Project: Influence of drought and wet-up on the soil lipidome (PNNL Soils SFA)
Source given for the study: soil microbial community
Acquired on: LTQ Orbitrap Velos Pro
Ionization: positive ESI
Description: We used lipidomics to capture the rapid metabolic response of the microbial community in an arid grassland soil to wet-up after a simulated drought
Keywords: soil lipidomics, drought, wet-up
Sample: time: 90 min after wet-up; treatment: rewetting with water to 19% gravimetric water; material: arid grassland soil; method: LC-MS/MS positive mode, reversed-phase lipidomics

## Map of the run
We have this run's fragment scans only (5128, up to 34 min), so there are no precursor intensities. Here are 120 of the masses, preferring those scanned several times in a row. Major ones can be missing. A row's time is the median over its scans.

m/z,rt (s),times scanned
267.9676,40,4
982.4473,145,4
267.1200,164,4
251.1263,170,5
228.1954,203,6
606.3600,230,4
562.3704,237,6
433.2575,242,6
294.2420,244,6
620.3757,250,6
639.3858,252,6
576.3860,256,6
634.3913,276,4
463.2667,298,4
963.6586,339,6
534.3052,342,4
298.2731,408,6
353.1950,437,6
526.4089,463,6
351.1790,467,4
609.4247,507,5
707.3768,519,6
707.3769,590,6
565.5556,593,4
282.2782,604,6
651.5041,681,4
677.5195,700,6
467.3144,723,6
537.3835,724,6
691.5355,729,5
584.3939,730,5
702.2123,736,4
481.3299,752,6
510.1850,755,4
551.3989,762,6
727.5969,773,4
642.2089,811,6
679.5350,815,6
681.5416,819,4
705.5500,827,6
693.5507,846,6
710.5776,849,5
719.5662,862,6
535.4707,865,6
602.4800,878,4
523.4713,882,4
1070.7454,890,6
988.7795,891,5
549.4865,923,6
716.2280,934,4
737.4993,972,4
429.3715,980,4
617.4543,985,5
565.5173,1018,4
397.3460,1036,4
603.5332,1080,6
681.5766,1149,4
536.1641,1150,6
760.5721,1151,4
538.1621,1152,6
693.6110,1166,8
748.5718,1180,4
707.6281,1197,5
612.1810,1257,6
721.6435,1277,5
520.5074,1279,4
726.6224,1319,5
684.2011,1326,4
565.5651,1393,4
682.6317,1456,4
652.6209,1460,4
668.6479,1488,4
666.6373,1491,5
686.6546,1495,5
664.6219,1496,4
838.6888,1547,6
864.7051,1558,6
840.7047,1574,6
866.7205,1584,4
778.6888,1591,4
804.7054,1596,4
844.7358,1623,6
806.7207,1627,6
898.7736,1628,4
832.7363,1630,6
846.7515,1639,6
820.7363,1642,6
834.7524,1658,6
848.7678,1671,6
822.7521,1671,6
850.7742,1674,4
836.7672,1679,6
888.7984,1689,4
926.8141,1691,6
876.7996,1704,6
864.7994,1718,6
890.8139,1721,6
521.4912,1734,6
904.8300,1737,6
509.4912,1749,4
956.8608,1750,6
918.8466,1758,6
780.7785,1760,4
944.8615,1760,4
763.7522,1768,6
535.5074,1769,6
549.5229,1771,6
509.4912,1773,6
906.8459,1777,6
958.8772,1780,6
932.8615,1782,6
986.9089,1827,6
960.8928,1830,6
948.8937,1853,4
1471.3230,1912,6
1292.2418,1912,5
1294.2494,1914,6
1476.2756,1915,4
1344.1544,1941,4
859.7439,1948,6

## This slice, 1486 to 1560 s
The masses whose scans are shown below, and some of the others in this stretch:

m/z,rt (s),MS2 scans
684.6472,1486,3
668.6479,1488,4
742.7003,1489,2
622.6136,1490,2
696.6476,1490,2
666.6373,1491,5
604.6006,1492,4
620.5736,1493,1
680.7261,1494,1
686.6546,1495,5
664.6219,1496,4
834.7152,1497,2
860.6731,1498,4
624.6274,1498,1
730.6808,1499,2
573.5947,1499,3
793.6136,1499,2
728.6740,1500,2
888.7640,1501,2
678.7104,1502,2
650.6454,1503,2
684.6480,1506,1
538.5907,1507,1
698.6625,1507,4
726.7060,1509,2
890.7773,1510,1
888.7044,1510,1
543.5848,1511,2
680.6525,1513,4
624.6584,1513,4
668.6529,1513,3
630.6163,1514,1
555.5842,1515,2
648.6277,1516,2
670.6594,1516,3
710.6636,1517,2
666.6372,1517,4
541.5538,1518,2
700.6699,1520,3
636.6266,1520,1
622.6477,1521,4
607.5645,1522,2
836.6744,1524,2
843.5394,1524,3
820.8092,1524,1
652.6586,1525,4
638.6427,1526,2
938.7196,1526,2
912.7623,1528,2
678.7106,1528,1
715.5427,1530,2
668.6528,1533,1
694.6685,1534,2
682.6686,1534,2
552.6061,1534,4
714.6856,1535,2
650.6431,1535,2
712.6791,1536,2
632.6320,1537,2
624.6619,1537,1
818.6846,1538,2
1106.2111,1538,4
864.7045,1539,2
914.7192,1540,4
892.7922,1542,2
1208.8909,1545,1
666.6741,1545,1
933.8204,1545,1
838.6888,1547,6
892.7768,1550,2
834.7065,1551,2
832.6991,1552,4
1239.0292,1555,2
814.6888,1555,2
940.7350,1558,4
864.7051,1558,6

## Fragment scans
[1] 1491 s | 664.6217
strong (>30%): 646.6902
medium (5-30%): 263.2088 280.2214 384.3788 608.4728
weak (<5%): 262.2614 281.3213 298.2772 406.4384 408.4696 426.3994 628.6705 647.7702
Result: Best ion formula, uncertain: C42H82NO4+. Much of the strong signal is not assigned to this ion.

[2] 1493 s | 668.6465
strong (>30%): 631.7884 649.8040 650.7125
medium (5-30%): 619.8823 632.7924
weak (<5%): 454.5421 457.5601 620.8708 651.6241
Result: Reads as inorganic or metal-containing ion.

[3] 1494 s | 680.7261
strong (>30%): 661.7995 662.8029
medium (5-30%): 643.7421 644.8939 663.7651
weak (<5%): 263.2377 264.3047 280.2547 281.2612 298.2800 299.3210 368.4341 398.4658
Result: Reads as inorganic or metal-containing ion.

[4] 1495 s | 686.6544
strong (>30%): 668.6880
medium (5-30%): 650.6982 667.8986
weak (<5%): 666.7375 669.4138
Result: Ion formula C42H86NO5+; adduct and structure open. What was isolated is the M+2 isotope of that ion.

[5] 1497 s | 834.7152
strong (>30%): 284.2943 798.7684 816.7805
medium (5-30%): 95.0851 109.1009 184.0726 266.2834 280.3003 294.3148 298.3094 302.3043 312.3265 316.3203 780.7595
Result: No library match. No confident formula. Low-mass fragments fit 109.1009 C8H13+, 95.0851 C7H11+.

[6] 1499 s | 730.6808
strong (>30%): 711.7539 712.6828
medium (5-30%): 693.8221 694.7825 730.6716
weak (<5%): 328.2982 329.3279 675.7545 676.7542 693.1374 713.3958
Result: Best ion formula, uncertain: C44H90NO6+. What was isolated is the M+2 isotope of that ion.

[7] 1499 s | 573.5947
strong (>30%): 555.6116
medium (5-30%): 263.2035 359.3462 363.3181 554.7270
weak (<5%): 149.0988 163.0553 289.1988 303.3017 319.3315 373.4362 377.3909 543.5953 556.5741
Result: Best ion formula, uncertain: C40H77O+. This scan alone may not settle the call. Much of the strong signal is not assigned to this ion.

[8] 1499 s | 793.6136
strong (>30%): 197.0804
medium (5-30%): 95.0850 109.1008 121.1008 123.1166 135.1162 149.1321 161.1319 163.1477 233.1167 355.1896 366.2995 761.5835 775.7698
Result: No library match. No confident formula. Low-mass fragments fit 163.1477 C12H19+, 161.1319 C12H17+, 149.1321 C11H17+, 135.1162 C10H15+, 123.1166 C9H15+, 121.1008 C9H13+, 109.1008 C8H13+, 95.0850 C7H11+.

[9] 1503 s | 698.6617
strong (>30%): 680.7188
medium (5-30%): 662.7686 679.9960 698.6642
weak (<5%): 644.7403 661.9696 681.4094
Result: Ion formula C43H88NO5+; adduct and structure open. This scan alone may not settle the call. Much of the strong signal is not assigned to this ion.

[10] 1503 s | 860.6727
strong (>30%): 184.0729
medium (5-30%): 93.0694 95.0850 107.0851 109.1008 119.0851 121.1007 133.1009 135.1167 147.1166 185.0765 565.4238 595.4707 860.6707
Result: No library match. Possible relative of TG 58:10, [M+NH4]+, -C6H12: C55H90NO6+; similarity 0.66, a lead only. No confident formula. Low-mass fragments fit 147.1166 C11H15+, 135.1167 C10H15+, 133.1009 C10H13+, 121.1007 C9H13+, 119.0851 C9H11+, 109.1008 C8H13+, 107.0851 C8H11+, 95.0850 C7H11+, 93.0694 C7H9+.

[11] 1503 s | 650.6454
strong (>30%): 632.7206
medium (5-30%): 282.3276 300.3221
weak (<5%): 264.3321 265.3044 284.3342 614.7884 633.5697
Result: Ion formula C42H84NO3+; adduct and structure open. This scan alone may not settle the call. Much of the strong signal is not assigned to this ion.

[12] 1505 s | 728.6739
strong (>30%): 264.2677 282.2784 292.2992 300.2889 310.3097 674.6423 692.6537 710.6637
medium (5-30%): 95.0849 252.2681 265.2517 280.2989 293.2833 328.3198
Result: Tentatively the lipid Cer 44:0;O5 (C44H89NO6, [M+H]+).
Peaks: m/z 710.6637 C44H88NO5+ (H2O lost); m/z 692.6537 C44H86NO4+ (2 H2O lost); m/z 674.6423 C44H84NO3+ (3 H2O lost); m/z 328.3198 C20H42NO2+; m/z 310.3097 C20H40NO+; m/z 300.2889 C18H38NO2+; m/z 293.2833 C20H37O+; m/z 292.2992 C20H38N+; m/z 282.2784 C18H36NO+; m/z 280.2989 C19H38N+; m/z 265.2517 C18H33O+; m/z 264.2677 C18H34N+; m/z 252.2681 C17H34N+; m/z 95.0849 C7H11+

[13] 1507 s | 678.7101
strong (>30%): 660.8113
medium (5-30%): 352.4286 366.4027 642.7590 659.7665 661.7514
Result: Reads as inorganic or metal-containing ion.

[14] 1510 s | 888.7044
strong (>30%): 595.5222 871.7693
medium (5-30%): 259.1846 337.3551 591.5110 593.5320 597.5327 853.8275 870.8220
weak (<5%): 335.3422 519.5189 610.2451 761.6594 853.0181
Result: Best ion formula, uncertain: C57H94NO6+.

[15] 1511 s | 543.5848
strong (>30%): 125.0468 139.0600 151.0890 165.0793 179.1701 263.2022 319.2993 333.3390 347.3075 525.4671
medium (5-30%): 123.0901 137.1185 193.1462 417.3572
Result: Best ion formula, uncertain: C39H75+. This scan alone may not settle the call. Much of the strong signal is not assigned to this ion.

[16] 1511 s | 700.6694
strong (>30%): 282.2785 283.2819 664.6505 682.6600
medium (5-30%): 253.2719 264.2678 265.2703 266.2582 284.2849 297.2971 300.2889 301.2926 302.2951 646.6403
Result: Best ion formula, uncertain: C43H88NO5+. What was isolated is the M+2 isotope of that ion.

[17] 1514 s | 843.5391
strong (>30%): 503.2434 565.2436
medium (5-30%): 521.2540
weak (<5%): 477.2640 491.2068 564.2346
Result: Best ion formula, uncertain: C53H71N4O5+.
Peaks: m/z 565.2436 C33H33N4O5+; m/z 521.2540 C32H33N4O3+; m/z 503.2434 C32H31N4O2+

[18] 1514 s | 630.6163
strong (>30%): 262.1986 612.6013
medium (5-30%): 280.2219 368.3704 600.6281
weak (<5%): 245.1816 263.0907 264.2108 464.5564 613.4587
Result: Best ion formula, uncertain: C42H80NO2+. This scan alone may not settle the call.

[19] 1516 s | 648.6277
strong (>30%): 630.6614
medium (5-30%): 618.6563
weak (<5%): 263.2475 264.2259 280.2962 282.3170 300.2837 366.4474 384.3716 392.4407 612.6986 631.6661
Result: Best ion formula, uncertain: C42H82NO3+. Another ion of the same compound would help confirm this. Much of the strong signal is not assigned to this ion.

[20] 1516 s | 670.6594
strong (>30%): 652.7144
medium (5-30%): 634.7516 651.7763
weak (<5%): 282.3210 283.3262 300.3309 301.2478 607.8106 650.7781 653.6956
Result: Ion formula C42H86NO4+; adduct and structure open. What was isolated is the M+2 isotope of that ion.

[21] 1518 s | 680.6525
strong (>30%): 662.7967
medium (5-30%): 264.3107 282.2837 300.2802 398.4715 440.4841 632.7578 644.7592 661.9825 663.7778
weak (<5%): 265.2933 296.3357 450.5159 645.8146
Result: Best ion formula, uncertain: C43H86NO4+. This scan alone may not settle the call. Much of the strong signal is not assigned to this ion.

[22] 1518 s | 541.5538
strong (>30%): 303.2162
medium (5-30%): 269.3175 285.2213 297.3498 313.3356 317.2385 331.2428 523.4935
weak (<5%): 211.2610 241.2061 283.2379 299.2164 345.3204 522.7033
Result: Best ion formula, uncertain: C35H73O3+. This scan alone may not settle the call. Much of the strong signal is not assigned to this ion.

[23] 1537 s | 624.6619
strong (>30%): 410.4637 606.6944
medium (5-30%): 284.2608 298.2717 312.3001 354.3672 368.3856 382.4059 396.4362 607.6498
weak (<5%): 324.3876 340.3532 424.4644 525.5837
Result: Best ion formula, uncertain: C41H86NO2+. This scan alone may not settle the call.

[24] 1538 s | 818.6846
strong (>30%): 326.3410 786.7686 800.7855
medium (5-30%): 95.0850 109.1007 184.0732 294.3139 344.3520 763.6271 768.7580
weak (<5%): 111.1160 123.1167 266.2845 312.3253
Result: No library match. No confident formula. Low-mass fragments fit 109.1007 C8H13+, 95.0850 C7H11+.

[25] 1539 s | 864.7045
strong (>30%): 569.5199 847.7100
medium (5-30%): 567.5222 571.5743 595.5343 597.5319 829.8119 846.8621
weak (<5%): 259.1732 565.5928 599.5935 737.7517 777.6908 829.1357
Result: Best ion formula, uncertain: C55H94NO6+.

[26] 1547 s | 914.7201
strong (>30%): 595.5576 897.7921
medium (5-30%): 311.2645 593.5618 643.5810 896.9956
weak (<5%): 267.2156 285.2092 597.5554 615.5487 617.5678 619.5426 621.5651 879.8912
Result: Best ion formula, uncertain: C59H96NO6+. This scan alone may not settle the call.

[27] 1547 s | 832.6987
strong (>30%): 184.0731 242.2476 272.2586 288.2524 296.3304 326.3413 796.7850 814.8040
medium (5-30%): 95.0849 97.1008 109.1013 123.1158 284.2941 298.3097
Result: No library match. No confident formula. Low-mass fragments fit 123.1158 C9H15+, 109.1013 C8H13+, 97.1008 C7H13+, 95.0849 C7H11+.

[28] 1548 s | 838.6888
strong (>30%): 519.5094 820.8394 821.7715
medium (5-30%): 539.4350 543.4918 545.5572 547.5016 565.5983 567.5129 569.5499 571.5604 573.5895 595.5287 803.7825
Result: Best ion formula, uncertain: C53H92NO6+.

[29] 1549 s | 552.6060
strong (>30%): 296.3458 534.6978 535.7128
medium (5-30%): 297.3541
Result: Reads as inorganic or metal-containing ion.

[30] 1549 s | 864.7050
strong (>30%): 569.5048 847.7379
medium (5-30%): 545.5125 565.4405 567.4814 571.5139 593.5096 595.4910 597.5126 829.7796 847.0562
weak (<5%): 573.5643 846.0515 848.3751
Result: Best ion formula, uncertain: C55H94NO6+.
Peaks: m/z 597.5126 C39H67NO3+•; m/z 595.4910 C36H67O6+; m/z 593.5096 C37H69O5+; m/z 569.5048 C42H65+; m/z 545.5125 C33H69O5+

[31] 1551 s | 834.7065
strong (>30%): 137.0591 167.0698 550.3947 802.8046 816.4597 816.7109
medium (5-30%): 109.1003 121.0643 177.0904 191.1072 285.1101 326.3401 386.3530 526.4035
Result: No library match. No confident formula. Low-mass fragments fit 109.1003 C8H13+.

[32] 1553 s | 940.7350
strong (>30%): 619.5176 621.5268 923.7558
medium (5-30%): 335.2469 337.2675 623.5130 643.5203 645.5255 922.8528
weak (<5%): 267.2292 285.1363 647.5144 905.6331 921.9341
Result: Best ion formula, uncertain: C61H98NO6+.
Peaks: m/z 621.5268 C45H67N+•; m/z 619.5176 C38H69NO5+•

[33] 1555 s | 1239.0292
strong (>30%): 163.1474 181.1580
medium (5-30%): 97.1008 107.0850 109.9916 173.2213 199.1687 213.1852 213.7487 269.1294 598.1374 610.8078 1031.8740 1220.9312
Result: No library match. No confident formula. Low-mass fragments fit 163.1474 C12H19+, 107.0850 C8H11+, 97.1008 C7H13+.

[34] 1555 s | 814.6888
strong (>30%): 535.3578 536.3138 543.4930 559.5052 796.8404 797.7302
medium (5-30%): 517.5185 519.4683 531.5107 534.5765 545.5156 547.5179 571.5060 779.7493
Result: Best ion formula, uncertain: C51H92NO6+.

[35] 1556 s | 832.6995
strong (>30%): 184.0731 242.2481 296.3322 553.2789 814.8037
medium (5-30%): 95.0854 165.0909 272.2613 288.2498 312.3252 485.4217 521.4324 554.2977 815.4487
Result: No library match. No confident formula. Low-mass fragments fit 95.0854 C7H11+.

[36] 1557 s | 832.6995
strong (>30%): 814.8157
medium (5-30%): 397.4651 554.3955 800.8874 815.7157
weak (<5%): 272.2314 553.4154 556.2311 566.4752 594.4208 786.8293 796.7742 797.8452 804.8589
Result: Best ion formula, uncertain: C51H94NO7+. Another ion of the same compound would help confirm this.

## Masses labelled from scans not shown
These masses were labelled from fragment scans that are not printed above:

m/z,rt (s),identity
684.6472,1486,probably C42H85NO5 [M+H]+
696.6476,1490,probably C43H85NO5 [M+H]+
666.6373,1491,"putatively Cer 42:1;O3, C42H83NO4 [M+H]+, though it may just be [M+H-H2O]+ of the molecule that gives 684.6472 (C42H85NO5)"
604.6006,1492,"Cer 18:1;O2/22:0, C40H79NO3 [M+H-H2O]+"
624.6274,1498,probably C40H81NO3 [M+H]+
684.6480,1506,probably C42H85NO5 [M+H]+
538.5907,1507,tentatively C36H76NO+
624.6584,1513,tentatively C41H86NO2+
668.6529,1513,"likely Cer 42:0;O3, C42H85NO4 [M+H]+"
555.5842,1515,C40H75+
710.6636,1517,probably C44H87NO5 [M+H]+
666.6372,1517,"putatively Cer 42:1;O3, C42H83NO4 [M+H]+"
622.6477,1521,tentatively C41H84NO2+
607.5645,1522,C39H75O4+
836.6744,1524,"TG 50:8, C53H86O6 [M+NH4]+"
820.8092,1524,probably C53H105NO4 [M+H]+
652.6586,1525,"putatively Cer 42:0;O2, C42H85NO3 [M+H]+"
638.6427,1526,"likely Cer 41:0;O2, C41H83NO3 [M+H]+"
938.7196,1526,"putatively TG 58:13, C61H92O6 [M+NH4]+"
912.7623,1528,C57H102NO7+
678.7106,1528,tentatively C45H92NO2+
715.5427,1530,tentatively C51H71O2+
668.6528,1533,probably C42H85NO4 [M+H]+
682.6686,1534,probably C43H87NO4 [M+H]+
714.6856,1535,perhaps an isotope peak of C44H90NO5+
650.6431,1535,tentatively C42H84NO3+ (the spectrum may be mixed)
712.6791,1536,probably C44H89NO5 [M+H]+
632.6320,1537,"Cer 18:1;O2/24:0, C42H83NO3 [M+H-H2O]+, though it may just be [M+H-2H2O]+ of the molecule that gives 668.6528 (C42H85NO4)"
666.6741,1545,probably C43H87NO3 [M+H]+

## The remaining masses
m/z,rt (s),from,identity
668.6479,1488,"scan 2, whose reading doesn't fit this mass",unassigned
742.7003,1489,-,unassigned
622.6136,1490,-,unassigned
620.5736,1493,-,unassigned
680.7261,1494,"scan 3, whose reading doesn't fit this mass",unassigned
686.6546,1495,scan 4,perhaps an isotope peak of C42H86NO5+
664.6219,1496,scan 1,tentatively C42H82NO4+ (the spectrum may be mixed)
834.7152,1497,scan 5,unassigned
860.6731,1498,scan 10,unassigned
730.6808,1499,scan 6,perhaps an isotope peak of C44H90NO6+
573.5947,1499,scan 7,tentatively C40H77O+ (the spectrum may be mixed)
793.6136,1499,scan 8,unassigned
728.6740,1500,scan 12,"tentatively Cer 44:0;O5, C44H89NO6 [M+H]+"
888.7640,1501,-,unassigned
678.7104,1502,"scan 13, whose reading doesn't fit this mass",unassigned
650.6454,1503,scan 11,probably C42H84NO3+ (the spectrum may be mixed)
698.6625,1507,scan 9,probably C43H88NO5+ (the spectrum may be mixed)
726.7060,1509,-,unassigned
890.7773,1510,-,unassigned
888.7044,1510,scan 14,tentatively C57H94NO6+
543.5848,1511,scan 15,tentatively C39H75+ (the spectrum may be mixed)
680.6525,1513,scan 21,tentatively C43H86NO4+ (the spectrum may be mixed)
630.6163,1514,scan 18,tentatively C42H80NO2+
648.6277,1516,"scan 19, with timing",probably [M+H-H2O]+ of the molecule that gives 666.6372 (putatively Cer 42:1;O3)
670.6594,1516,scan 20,perhaps an isotope peak of C42H86NO4+
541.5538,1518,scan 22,tentatively C35H73O3+ (the spectrum may be mixed)
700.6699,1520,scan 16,perhaps an isotope peak of C43H88NO5+
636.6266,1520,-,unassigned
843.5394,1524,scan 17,tentatively C53H71N4O5+
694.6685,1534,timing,probably [M+H-H2O]+ of the molecule that gives 712.6791 (C44H89NO5)
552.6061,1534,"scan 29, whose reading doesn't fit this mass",unassigned
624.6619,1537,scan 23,tentatively C41H86NO2+
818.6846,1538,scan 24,unassigned
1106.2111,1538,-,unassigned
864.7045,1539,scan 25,tentatively C55H94NO6+
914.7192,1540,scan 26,tentatively C59H96NO6+
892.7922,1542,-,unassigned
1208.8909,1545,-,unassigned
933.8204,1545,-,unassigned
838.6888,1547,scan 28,tentatively C53H92NO6+
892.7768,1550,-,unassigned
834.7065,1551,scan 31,unassigned
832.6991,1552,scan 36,tentatively C51H94NO7+
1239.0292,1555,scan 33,unassigned
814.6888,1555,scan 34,tentatively C51H92NO6+
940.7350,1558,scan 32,tentatively C61H98NO6+
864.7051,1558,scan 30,tentatively C55H94NO6+

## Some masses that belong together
- At 1517 s, 2 masses probably come from one molecule, putatively Cer 42:1;O3 (C42H83NO4): 666.6372 [M+H]+ and 648.6277 [M+H-H2O]+.
- At 1536 s, 2 masses probably come from one molecule, C44H89NO5: 712.6791 [M+H]+ and 694.6685 [M+H-H2O]+.